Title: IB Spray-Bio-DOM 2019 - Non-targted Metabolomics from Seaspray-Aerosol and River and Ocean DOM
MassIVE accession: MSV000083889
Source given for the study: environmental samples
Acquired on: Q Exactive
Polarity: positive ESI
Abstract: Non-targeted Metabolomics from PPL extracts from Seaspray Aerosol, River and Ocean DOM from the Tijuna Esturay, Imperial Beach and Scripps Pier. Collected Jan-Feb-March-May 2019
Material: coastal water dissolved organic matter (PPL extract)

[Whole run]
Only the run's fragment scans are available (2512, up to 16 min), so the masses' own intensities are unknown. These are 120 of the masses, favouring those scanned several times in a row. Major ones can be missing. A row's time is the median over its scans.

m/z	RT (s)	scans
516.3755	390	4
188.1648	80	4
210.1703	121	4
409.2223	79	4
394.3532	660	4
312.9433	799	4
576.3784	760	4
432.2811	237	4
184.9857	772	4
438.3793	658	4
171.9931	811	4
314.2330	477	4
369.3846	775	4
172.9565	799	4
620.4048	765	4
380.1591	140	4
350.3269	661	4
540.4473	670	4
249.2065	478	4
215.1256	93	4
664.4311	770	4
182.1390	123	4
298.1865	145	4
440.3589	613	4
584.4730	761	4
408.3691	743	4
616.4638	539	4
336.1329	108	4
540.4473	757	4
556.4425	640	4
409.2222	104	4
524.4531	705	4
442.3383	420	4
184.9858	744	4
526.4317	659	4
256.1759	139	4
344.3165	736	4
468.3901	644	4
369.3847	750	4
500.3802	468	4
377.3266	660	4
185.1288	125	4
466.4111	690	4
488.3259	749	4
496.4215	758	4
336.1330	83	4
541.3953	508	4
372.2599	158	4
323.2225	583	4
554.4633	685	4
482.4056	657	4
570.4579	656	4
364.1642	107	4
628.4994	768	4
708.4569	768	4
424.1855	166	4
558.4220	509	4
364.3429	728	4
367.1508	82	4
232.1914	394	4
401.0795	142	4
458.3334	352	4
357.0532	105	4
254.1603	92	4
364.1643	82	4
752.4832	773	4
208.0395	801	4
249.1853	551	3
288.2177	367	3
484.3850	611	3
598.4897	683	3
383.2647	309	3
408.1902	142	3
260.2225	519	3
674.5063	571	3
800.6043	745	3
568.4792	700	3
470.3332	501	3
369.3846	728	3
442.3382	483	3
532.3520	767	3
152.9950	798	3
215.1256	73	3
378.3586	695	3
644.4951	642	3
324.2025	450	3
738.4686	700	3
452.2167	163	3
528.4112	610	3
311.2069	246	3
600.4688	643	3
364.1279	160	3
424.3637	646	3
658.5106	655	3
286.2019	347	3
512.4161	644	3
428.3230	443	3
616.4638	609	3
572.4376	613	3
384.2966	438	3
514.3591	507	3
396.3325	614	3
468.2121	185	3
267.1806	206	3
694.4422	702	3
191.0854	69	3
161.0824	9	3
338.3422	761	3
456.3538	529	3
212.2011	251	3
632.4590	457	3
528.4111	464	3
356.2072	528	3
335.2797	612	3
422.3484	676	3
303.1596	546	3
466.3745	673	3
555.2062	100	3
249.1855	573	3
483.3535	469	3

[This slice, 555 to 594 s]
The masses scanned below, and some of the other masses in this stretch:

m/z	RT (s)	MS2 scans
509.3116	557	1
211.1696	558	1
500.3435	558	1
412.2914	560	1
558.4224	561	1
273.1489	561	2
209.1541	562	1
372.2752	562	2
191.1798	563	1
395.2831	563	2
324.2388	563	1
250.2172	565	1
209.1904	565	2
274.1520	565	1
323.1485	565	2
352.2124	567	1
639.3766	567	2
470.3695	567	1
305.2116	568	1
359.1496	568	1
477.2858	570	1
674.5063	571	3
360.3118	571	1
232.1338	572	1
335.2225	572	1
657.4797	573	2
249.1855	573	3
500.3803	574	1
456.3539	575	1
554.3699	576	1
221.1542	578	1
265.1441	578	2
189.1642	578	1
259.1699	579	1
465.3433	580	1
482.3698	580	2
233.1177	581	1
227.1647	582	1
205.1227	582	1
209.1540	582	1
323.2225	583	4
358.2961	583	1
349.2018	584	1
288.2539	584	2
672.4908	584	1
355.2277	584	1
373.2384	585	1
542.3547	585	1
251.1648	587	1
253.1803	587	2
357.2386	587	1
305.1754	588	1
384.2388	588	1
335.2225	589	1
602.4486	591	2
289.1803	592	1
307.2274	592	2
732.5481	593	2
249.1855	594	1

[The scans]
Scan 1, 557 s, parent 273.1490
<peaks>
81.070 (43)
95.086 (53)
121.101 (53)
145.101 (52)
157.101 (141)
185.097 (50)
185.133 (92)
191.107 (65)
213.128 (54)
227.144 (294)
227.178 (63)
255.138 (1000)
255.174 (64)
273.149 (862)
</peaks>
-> Ion formula C17H21O3+; adduct and structure open. Estimated probability 1.00.
Assigned peaks:
- 81.070 C6H9+
- 95.086 C7H11+
- 121.101 C9H13+
- 145.101 C11H13+
- 157.101 C12H13+
- 185.097 C13H13O+
- 185.133 C14H17+
- 191.107 C12H15O2+
- 213.128 C15H17O+
- 227.144 C16H19O+
- 255.138 C17H19O2+
- 273.149 C17H21O3+ precursor

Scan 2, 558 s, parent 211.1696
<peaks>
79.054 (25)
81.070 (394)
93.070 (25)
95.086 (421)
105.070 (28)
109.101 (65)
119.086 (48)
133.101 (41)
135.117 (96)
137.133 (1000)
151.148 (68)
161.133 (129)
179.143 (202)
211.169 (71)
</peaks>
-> Ion formula C13H23O2+; adduct and structure open. Estimated probability 0.99.
Assigned peaks:
- 81.070 C6H9+
- 95.086 C7H11+
- 109.101 C8H13+
- 135.117 C10H15+
- 137.133 C10H17+
- 151.148 C11H19+
- 161.133 C12H17+
- 179.143 C12H19O+
- 211.169 C13H23O2+ precursor

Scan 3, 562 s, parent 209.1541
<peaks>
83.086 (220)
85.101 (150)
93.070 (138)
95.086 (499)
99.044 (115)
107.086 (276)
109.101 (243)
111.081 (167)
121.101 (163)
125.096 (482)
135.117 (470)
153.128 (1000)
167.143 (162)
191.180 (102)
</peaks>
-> Ion formula C13H21O2+; adduct and structure open. Estimated probability 1.00.
Assigned peaks:
- 83.086 C6H11+
- 85.101 C6H13+
- 93.070 C7H9+
- 95.086 C7H11+
- 99.044 C5H7O2+
- 107.086 C8H11+
- 109.101 C8H13+
- 111.081 C7H11O+
- 121.101 C9H13+
- 125.096 C8H13O+
- 135.117 C10H15+
- 153.128 C10H17O+
- 167.143 C11H19O+

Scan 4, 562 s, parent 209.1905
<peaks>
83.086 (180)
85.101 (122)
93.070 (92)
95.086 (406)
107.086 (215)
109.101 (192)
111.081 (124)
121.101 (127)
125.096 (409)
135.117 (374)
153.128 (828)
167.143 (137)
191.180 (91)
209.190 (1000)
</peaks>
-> Ion formula C14H25O+; adduct and structure open. Estimated probability 1.00.
Assigned peaks:
- 83.086 C6H11+
- 85.101 C6H13+
- 93.070 C7H9+
- 95.086 C7H11+
- 107.086 C8H11+
- 109.101 C8H13+
- 111.081 C7H11O+
- 121.101 C9H13+
- 125.096 C8H13O+
- 135.117 C10H15+
- 153.128 C10H17O+
- 167.143 C11H19O+
- 191.180 C14H23+
- 209.190 C14H25O+ precursor

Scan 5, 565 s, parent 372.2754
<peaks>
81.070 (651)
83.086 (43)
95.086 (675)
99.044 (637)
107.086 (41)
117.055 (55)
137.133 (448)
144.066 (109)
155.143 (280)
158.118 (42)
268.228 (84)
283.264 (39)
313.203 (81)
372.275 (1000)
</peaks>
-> Ion formula C20H38NO5+; adduct and structure open. Estimated probability 0.99.
Assigned peaks:
- 81.070 C6H9+
- 83.086 C6H11+
- 95.086 C7H11+
- 99.044 C5H7O2+
- 107.086 C8H11+
- 117.055 C5H9O3+
- 137.133 C10H17+
- 144.066 C6H10NO3+
- 155.143 C10H19O+
- 158.118 C8H16NO2+
- 268.228 C16H30NO2+
- 283.264 C18H35O2+
- 372.275 C20H38NO5+ precursor

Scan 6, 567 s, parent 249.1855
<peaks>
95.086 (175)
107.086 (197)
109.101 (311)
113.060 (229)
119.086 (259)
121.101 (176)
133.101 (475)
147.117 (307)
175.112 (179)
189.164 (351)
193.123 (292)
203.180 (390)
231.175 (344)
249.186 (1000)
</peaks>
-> Ion formula C16H25O2+; adduct and structure open. Estimated probability 1.00.
Assigned peaks:
- 95.086 C7H11+
- 107.086 C8H11+
- 109.101 C8H13+
- 113.060 C6H9O2+
- 119.086 C9H11+
- 121.101 C9H13+
- 147.117 C11H15+
- 175.112 C12H15O+
- 189.164 C14H21+
- 193.123 C12H17O2+
- 203.180 C15H23+
- 231.175 C16H23O+
- 249.186 C16H25O2+ precursor

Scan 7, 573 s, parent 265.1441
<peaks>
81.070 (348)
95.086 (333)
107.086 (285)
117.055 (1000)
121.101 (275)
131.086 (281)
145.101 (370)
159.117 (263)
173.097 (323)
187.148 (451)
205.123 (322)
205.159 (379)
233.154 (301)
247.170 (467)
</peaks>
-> Ion formula C15H21O4+; adduct and structure open. Estimated probability 1.00.
Assigned peaks:
- 81.070 C6H9+
- 95.086 C7H11+
- 107.086 C8H11+
- 117.055 C5H9O3+
- 121.101 C9H13+
- 131.086 C10H11+
- 145.101 C11H13+
- 159.117 C12H15+
- 173.097 C12H13O+
- 187.148 C14H19+
- 205.123 C13H17O2+

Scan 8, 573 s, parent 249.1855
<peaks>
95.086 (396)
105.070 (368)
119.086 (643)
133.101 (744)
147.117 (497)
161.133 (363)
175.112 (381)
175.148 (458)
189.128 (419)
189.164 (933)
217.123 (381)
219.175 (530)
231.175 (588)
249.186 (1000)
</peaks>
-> Ion formula C16H25O2+; adduct and structure open. Estimated probability 1.00.
Assigned peaks:
- 95.086 C7H11+
- 105.070 C8H9+
- 119.086 C9H11+
- 147.117 C11H15+
- 161.133 C12H17+
- 175.112 C12H15O+
- 175.148 C13H19+
- 189.128 C13H17O+
- 189.164 C14H21+
- 219.175 C15H23O+
- 231.175 C16H23O+
- 249.186 C16H25O2+ precursor

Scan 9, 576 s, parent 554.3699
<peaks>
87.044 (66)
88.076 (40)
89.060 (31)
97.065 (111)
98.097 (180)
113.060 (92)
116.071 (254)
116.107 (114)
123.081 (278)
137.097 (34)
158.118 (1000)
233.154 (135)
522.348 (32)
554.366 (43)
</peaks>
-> Likely formula C30H51NO8 ([M+H]+, ion C30H52NO8+). Estimated probability 0.95. Likely class: Organooxygen compounds.
Ranked candidates:
- CCC1OC(=O)C(C)=CC(C)C(OC2OC(C)CC(N(C)C)C2O)C(C)(OC)CC(C)C(=O)C(C)=CC1(C)O as [M+H]+ 0.25
- CCC1OC(=O)C(C)C(O)C(C)C(OC2OC(C)CC(N(C)C)C2O)C(C)(OC)CC(C)C(=O)C(C)=CC1(C)O as [M+H-H2O]+ 0.06
- CCC1OC(=O)C(C)C(O)C(C)C(OC2OC(C)CC(N(C)C)C2O)C(C)(OC)CC(C)=C2OC1(C)C=C2C as [M+H]+ 0.06
- CCC1OC(=O)C(C)C(=O)C(C)C(OC2OC(C)CC(N(C)C)C2O)C(C)(OC)CC(C)C(=O)C(C)=CC1C as [M+H]+ (in silico) 0.03
- not listed 0.60
Assigned peaks:
- 87.044 C4H7O2+
- 97.065 C6H9O+
- 98.097 C6H12N+
- 113.060 C6H9O2+
- 116.071 C5H10NO2+
- 116.107 C6H14NO+
- 123.081 C8H11O+
- 158.118 C8H16NO2+
- 233.154 C15H21O2+
- 554.366 C30H52NO8+ precursor

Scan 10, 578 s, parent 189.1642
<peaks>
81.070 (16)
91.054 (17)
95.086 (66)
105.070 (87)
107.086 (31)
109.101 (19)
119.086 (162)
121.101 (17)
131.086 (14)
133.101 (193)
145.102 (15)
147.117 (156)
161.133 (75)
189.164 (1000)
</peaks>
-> Ion formula C14H21+; adduct and structure open. Estimated probability 1.00.
Assigned peaks:
- 81.070 C6H9+
- 91.054 C7H7+
- 95.086 C7H11+
- 105.070 C8H9+
- 107.086 C8H11+
- 109.101 C8H13+
- 119.086 C9H11+
- 121.101 C9H13+
- 131.086 C10H11+
- 145.102 C11H13+
- 147.117 C11H15+
- 161.133 C12H17+
- 189.164 C14H21+ precursor

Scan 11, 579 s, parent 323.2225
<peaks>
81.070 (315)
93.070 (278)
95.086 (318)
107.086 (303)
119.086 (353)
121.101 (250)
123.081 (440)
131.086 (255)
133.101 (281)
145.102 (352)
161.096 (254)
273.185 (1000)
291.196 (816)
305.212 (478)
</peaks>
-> Ion formula C19H31O4+; adduct and structure open. Estimated probability 1.00.
Assigned peaks:
- 81.070 C6H9+
- 93.070 C7H9+
- 95.086 C7H11+
- 107.086 C8H11+
- 119.086 C9H11+
- 121.101 C9H13+
- 123.081 C8H11O+
- 131.086 C10H11+
- 145.102 C11H13+
- 161.096 C11H13O+
- 273.185 C18H25O2+
- 291.196 C18H27O3+
- 305.212 C19H29O3+

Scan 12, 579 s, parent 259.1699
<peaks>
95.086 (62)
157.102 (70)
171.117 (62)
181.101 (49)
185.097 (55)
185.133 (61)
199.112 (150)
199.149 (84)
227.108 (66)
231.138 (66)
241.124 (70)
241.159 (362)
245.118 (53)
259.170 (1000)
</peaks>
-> Ion formula C17H23O2+; adduct and structure open. Estimated probability 0.99.
Assigned peaks:
- 95.086 C7H11+
- 157.102 C12H13+
- 171.117 C13H15+
- 181.101 C14H13+
- 185.097 C13H13O+
- 185.133 C14H17+
- 199.112 C14H15O+
- 199.149 C15H19+
- 231.138 C15H19O2+
- 241.159 C17H21O+
- 259.170 C17H23O2+ precursor

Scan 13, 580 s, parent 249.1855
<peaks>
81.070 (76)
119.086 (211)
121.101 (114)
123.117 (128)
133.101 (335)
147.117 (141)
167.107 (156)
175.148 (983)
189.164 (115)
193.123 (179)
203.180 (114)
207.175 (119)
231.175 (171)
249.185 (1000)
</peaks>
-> Ion formula C16H25O2+; adduct and structure open. Estimated probability 1.00.
Assigned peaks:
- 81.070 C6H9+
- 119.086 C9H11+
- 121.101 C9H13+
- 123.117 C9H15+
- 147.117 C11H15+
- 167.107 C10H15O2+
- 175.148 C13H19+
- 189.164 C14H21+
- 193.123 C12H17O2+
- 203.180 C15H23+
- 207.175 C14H23O+
- 231.175 C16H23O+
- 249.185 C16H25O2+ precursor

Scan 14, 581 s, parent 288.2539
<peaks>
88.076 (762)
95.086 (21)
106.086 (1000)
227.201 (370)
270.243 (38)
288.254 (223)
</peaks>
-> Lauryl diethanolamide, C16H33NO3, [M+H]+, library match (level 2). SMILES CCCCCCCCCCCC(=O)N(CCO)CCO The spectrum does not place double bonds or branches. Belongs to Lipids and lipid-like molecules > Fatty Acyls.
Assigned peaks:
- 88.076 C4H10NO+
- 95.086 C7H11+
- 106.086 C4H12NO2+
- 227.201 C14H27O2+
- 270.243 C16H32NO2+
- 288.254 C16H34NO3+ precursor

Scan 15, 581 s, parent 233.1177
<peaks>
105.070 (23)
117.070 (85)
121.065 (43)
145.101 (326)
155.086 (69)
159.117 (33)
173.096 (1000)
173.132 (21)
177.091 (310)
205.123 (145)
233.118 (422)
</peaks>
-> Level 3: related to the [M+H-H2O]+ ion of Ibuprofen carboxy acid, CC(Cc1ccc(C(C)C(=O)O)cc1)C(=O)O, with +CH2 (+14.0157 Da). That gives C14H17O3+. Suggests one more CH2 (methylated form or homolog). The link is tentative.
Assigned peaks:
- 117.070 C9H9+
- 121.065 C8H9O+
- 145.101 C11H13+
- 155.086 C12H11+
- 159.117 C12H15+
- 173.096 C12H13O+
- 177.091 C11H13O2+
- 205.123 C13H17O2+
- 233.118 C14H17O3+ precursor

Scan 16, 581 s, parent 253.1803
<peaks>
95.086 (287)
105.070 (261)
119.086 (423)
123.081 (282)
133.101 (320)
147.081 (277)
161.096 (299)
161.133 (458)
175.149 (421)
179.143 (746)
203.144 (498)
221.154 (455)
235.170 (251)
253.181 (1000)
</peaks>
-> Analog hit: 1,2-Dihydro-alpha-santonin | CC1=C2C3OC(=O)C(C)C3CCC2(C)CCC1=O | [M+H]+ | delta +4.0313 | +H4. Formula C15H24O3, [M+H]+. The formula is firmer than the structure.
Assigned peaks:
- 95.086 C7H11+
- 105.070 C8H9+
- 119.086 C9H11+
- 123.081 C8H11O+
- 161.133 C12H17+
- 175.149 C13H19+
- 179.143 C12H19O+
- 203.144 C14H19O+
- 221.154 C14H21O2+
- 235.170 C15H23O2+
- 253.181 C15H25O3+ precursor

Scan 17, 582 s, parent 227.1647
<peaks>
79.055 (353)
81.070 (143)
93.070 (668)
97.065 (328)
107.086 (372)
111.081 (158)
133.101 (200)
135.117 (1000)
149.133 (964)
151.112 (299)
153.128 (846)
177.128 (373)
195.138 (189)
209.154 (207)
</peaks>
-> Likely formula C13H22O3 ([M+H]+, ion C13H23O3+). Estimated probability 0.80.
Ranked candidates for C13H22O3 [M+H]+:
- Methyl dihydrojasmonate, CCCCCC1C(=O)CCC1CC(=O)OC 0.44
- not listed 0.56
Assigned peaks:
- 79.055 C6H7+
- 81.070 C6H9+
- 93.070 C7H9+
- 97.065 C6H9O+
- 107.086 C8H11+
- 111.081 C7H11O+
- 135.117 C10H15+
- 149.133 C11H17+
- 151.112 C10H15O+
- 153.128 C10H17O+
- 177.128 C12H17O+
- 195.138 C12H19O2+
- 209.154 C13H21O2+

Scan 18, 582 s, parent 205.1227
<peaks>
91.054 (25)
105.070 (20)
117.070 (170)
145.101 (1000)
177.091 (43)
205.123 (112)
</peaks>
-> Ion formula C13H17O2+; adduct and structure open. Estimated probability 1.00.
Assigned peaks:
- 117.070 C9H9+
- 145.101 C11H13+
- 177.091 C11H13O2+
- 205.123 C13H17O2+ precursor

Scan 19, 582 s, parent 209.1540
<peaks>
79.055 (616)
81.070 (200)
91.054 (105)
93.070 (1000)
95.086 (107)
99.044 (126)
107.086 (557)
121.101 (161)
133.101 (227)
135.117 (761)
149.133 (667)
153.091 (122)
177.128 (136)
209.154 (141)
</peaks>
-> Appears at about the same time as scan 17, and the two masses fit one molecule, C13H22O3, as [M+H]+ there and [M+H-H2O]+ here. That would make the ion C13H21O2+.
Assigned peaks:
- 79.055 C6H7+
- 81.070 C6H9+
- 91.054 C7H7+
- 93.070 C7H9+
- 95.086 C7H11+
- 99.044 C5H7O2+
- 107.086 C8H11+
- 121.101 C9H13+
- 135.117 C10H15+
- 149.133 C11H17+
- 153.091 C9H13O2+
- 177.128 C12H17O+
- 209.154 C13H21O2+ precursor

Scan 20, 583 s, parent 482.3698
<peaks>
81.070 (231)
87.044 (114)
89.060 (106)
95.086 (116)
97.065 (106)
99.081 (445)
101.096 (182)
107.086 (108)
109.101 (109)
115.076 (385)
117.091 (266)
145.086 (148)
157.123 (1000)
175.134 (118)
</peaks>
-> Likely formula C24H48O8 ([M+NH4]+, ion C24H52NO8+). Estimated probability 0.91.
Assigned peaks:
- 81.070 C6H9+
- 87.044 C4H7O2+
- 89.060 C4H9O2+
- 95.086 C7H11+
- 97.065 C6H9O+
- 99.081 C6H11O+
- 101.096 C6H13O+
- 107.086 C8H11+
- 109.101 C8H13+
- 115.076 C6H11O2+
- 117.091 C6H13O2+
- 145.086 C7H13O3+
- 157.123 C9H17O2+
- 175.134 C9H19O3+

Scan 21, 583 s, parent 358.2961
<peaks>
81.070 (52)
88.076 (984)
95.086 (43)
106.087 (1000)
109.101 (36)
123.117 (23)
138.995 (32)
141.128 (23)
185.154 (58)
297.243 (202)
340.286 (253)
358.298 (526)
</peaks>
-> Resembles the [M+H]+ spectrum of Lauryl diethanolamide (CCCCCCCCCCCC(=O)N(CCO)CCO, m/z 288.2533); the precursor differs by +C4H6O. Formula C20H39NO4, [M+H]+. The link is tentative.
Assigned peaks:
- 81.070 C6H9+
- 88.076 C4H10NO+
- 95.086 C7H11+
- 106.087 C4H12NO2+
- 109.101 C8H13+
- 141.128 C9H17O+
- 297.243 C18H33O3+
- 340.286 C20H38NO3+
- 358.298 C20H40NO4+ precursor

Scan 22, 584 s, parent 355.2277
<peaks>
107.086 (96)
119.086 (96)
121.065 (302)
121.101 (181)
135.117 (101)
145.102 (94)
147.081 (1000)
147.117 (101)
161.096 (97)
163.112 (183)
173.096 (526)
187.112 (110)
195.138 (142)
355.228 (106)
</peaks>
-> Ion formula C23H31O3+; adduct and structure open. Estimated probability 1.00. Likely class: Steroids and steroid derivatives.
Assigned peaks:
- 107.086 C8H11+
- 119.086 C9H11+
- 121.065 C8H9O+
- 121.101 C9H13+
- 135.117 C10H15+
- 145.102 C11H13+
- 147.081 C10H11O+
- 147.117 C11H15+
- 161.096 C11H13O+
- 163.112 C11H15O+
- 173.096 C12H13O+
- 187.112 C13H15O+
- 195.138 C12H19O2+
- 355.228 C23H31O3+ precursor

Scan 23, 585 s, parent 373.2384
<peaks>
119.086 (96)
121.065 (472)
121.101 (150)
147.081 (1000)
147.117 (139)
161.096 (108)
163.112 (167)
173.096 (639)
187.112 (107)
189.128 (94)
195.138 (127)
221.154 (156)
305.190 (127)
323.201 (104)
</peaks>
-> Ion formula C23H33O4+; adduct and structure open. Estimated probability 1.00. Likely class: Steroids and steroid derivatives.
Assigned peaks:
- 119.086 C9H11+
- 121.065 C8H9O+
- 121.101 C9H13+
- 147.081 C10H11O+
- 147.117 C11H15+
- 161.096 C11H13O+
- 163.112 C11H15O+
- 173.096 C12H13O+
- 187.112 C13H15O+
- 189.128 C13H17O+
- 195.138 C12H19O2+
- 221.154 C14H21O2+
- 305.190 C22H25O+
- 323.201 C22H27O2+

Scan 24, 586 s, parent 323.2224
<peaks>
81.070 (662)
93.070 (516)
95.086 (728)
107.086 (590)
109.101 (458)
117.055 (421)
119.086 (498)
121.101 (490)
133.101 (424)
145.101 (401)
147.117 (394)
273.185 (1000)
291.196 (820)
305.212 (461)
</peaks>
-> Likely formula C19H30O4 ([M+H]+, ion C19H31O4+). Estimated probability 0.71.
Assigned peaks:
- 81.070 C6H9+
- 93.070 C7H9+
- 95.086 C7H11+
- 107.086 C8H11+
- 109.101 C8H13+
- 117.055 C5H9O3+
- 119.086 C9H11+
- 121.101 C9H13+
- 145.101 C11H13+
- 147.117 C11H15+
- 273.185 C18H25O2+
- 291.196 C18H27O3+
- 305.212 C19H29O3+

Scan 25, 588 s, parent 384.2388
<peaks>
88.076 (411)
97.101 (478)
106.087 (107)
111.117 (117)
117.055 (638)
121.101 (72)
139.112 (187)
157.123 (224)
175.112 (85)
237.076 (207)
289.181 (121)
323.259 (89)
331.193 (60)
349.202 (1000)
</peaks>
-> Ion formula C20H34NO6+; adduct and structure open. Estimated probability 0.99.
Assigned peaks:
- 97.101 C7H13+
- 111.117 C8H15+
- 117.055 C5H9O3+
- 121.101 C9H13+
- 139.112 C9H15O+
- 157.123 C9H17O2+
- 175.112 C12H15O+
- 289.181 C18H25O3+
- 349.202 C20H29O5+

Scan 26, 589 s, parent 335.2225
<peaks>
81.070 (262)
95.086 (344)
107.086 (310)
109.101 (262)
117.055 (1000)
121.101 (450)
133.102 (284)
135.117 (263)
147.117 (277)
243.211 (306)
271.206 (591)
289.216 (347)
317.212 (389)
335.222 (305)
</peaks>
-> Ion formula C20H31O4+; adduct and structure open. Estimated probability 1.00.
Assigned peaks:
- 81.070 C6H9+
- 95.086 C7H11+
- 107.086 C8H11+
- 109.101 C8H13+
- 117.055 C5H9O3+
- 121.101 C9H13+
- 135.117 C10H15+
- 147.117 C11H15+
- 243.211 C18H27+
- 271.206 C19H27O+
- 289.216 C19H29O2+
- 317.212 C20H29O3+
- 335.222 C20H31O4+ precursor

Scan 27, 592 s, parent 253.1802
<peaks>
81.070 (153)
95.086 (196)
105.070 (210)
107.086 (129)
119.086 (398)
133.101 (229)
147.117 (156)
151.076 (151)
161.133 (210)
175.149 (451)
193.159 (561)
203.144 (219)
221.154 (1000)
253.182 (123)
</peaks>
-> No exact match. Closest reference: Methyl jasmonate, CCC=CCC1C(=O)CCC1CC(=O)OC ([M+H]+ 225.1485), shifted by +28.0313 (+C2H4). So [M+H]+ of C15H24O3. Treat the relationship as a lead only.
Assigned peaks:
- 81.070 C6H9+
- 95.086 C7H11+
- 105.070 C8H9+
- 107.086 C8H11+
- 119.086 C9H11+
- 147.117 C11H15+
- 151.076 C9H11O2+
- 161.133 C12H17+
- 175.149 C13H19+
- 193.159 C13H21O+
- 203.144 C14H19O+
- 221.154 C14H21O2+
- 253.182 C15H25O3+ precursor

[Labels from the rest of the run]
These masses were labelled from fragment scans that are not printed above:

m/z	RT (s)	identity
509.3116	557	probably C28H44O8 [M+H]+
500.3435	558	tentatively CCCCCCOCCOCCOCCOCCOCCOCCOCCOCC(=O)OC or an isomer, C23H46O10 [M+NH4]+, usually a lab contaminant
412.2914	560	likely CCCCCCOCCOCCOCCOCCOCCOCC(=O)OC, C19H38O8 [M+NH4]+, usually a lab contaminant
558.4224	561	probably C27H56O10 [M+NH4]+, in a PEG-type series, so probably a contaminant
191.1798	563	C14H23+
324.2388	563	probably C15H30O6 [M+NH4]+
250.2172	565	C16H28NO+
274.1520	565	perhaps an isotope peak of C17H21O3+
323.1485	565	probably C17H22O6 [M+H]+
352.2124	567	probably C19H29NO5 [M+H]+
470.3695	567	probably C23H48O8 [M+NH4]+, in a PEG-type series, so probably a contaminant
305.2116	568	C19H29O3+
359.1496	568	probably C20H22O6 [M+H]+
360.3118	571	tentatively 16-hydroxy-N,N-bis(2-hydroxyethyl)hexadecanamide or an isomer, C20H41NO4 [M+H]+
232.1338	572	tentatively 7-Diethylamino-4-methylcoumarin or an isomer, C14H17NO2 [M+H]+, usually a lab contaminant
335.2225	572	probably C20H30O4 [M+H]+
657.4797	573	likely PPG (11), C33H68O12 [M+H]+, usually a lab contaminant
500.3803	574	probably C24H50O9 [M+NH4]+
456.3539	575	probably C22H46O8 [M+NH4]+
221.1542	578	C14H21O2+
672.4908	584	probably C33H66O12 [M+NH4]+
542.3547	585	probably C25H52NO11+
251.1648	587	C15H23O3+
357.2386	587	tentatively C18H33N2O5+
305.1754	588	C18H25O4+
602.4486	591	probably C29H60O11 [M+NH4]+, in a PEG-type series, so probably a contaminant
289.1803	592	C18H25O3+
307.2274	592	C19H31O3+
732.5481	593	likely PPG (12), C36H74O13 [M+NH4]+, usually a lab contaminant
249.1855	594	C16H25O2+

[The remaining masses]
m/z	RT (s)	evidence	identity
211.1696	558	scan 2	C13H23O2+
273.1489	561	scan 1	C17H21O3+
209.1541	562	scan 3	C13H21O2+
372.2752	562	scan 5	C20H38NO5+
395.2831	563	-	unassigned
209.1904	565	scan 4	C14H25O+
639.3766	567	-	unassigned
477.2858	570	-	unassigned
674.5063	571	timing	probably [M+NH4]+ of the molecule that gives 657.4797 (likely PPG (11)), usually a lab contaminant
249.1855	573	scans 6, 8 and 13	C16H25O2+
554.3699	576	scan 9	probably C30H51NO8 [M+H]+
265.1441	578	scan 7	C15H21O4+
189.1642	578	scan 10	C14H21+
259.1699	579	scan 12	C17H23O2+
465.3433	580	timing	probably [M+H]+ of the molecule that gives 482.3698 (C24H48O8)
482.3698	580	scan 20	probably C24H48O8 [M+NH4]+
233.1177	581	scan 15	C14H17O3+
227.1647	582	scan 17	probably C13H22O3 [M+H]+
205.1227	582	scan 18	C13H17O2+
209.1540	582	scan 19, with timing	probably [M+H-H2O]+ of the molecule that gives 227.1647 (C13H22O3)
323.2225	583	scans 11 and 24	probably C19H30O4 [M+H]+
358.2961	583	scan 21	probably C20H39NO4 [M+H]+
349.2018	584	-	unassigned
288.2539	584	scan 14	putatively Lauryl diethanolamide or an isomer, C16H33NO3 [M+H]+, usually a lab contaminant
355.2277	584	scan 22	C23H31O3+
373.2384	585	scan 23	C23H33O4+
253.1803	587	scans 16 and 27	probably C15H24O3 [M+H]+
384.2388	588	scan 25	C20H34NO6+
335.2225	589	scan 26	C20H31O4+

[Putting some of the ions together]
- At 573 s, 2 masses probably come from one molecule, likely PPG (11) (C33H68O12), usually a lab contaminant: 657.4797 [M+H]+ and 674.5063 [M+NH4]+.
- At 580 s, 2 masses probably come from one molecule, C24H48O8: 482.3698 [M+NH4]+ and 465.3433 [M+H]+.
- At 582 s, 2 masses probably come from one molecule, C13H22O3: 227.1647 [M+H]+ and 209.1540 [M+H-H2O]+.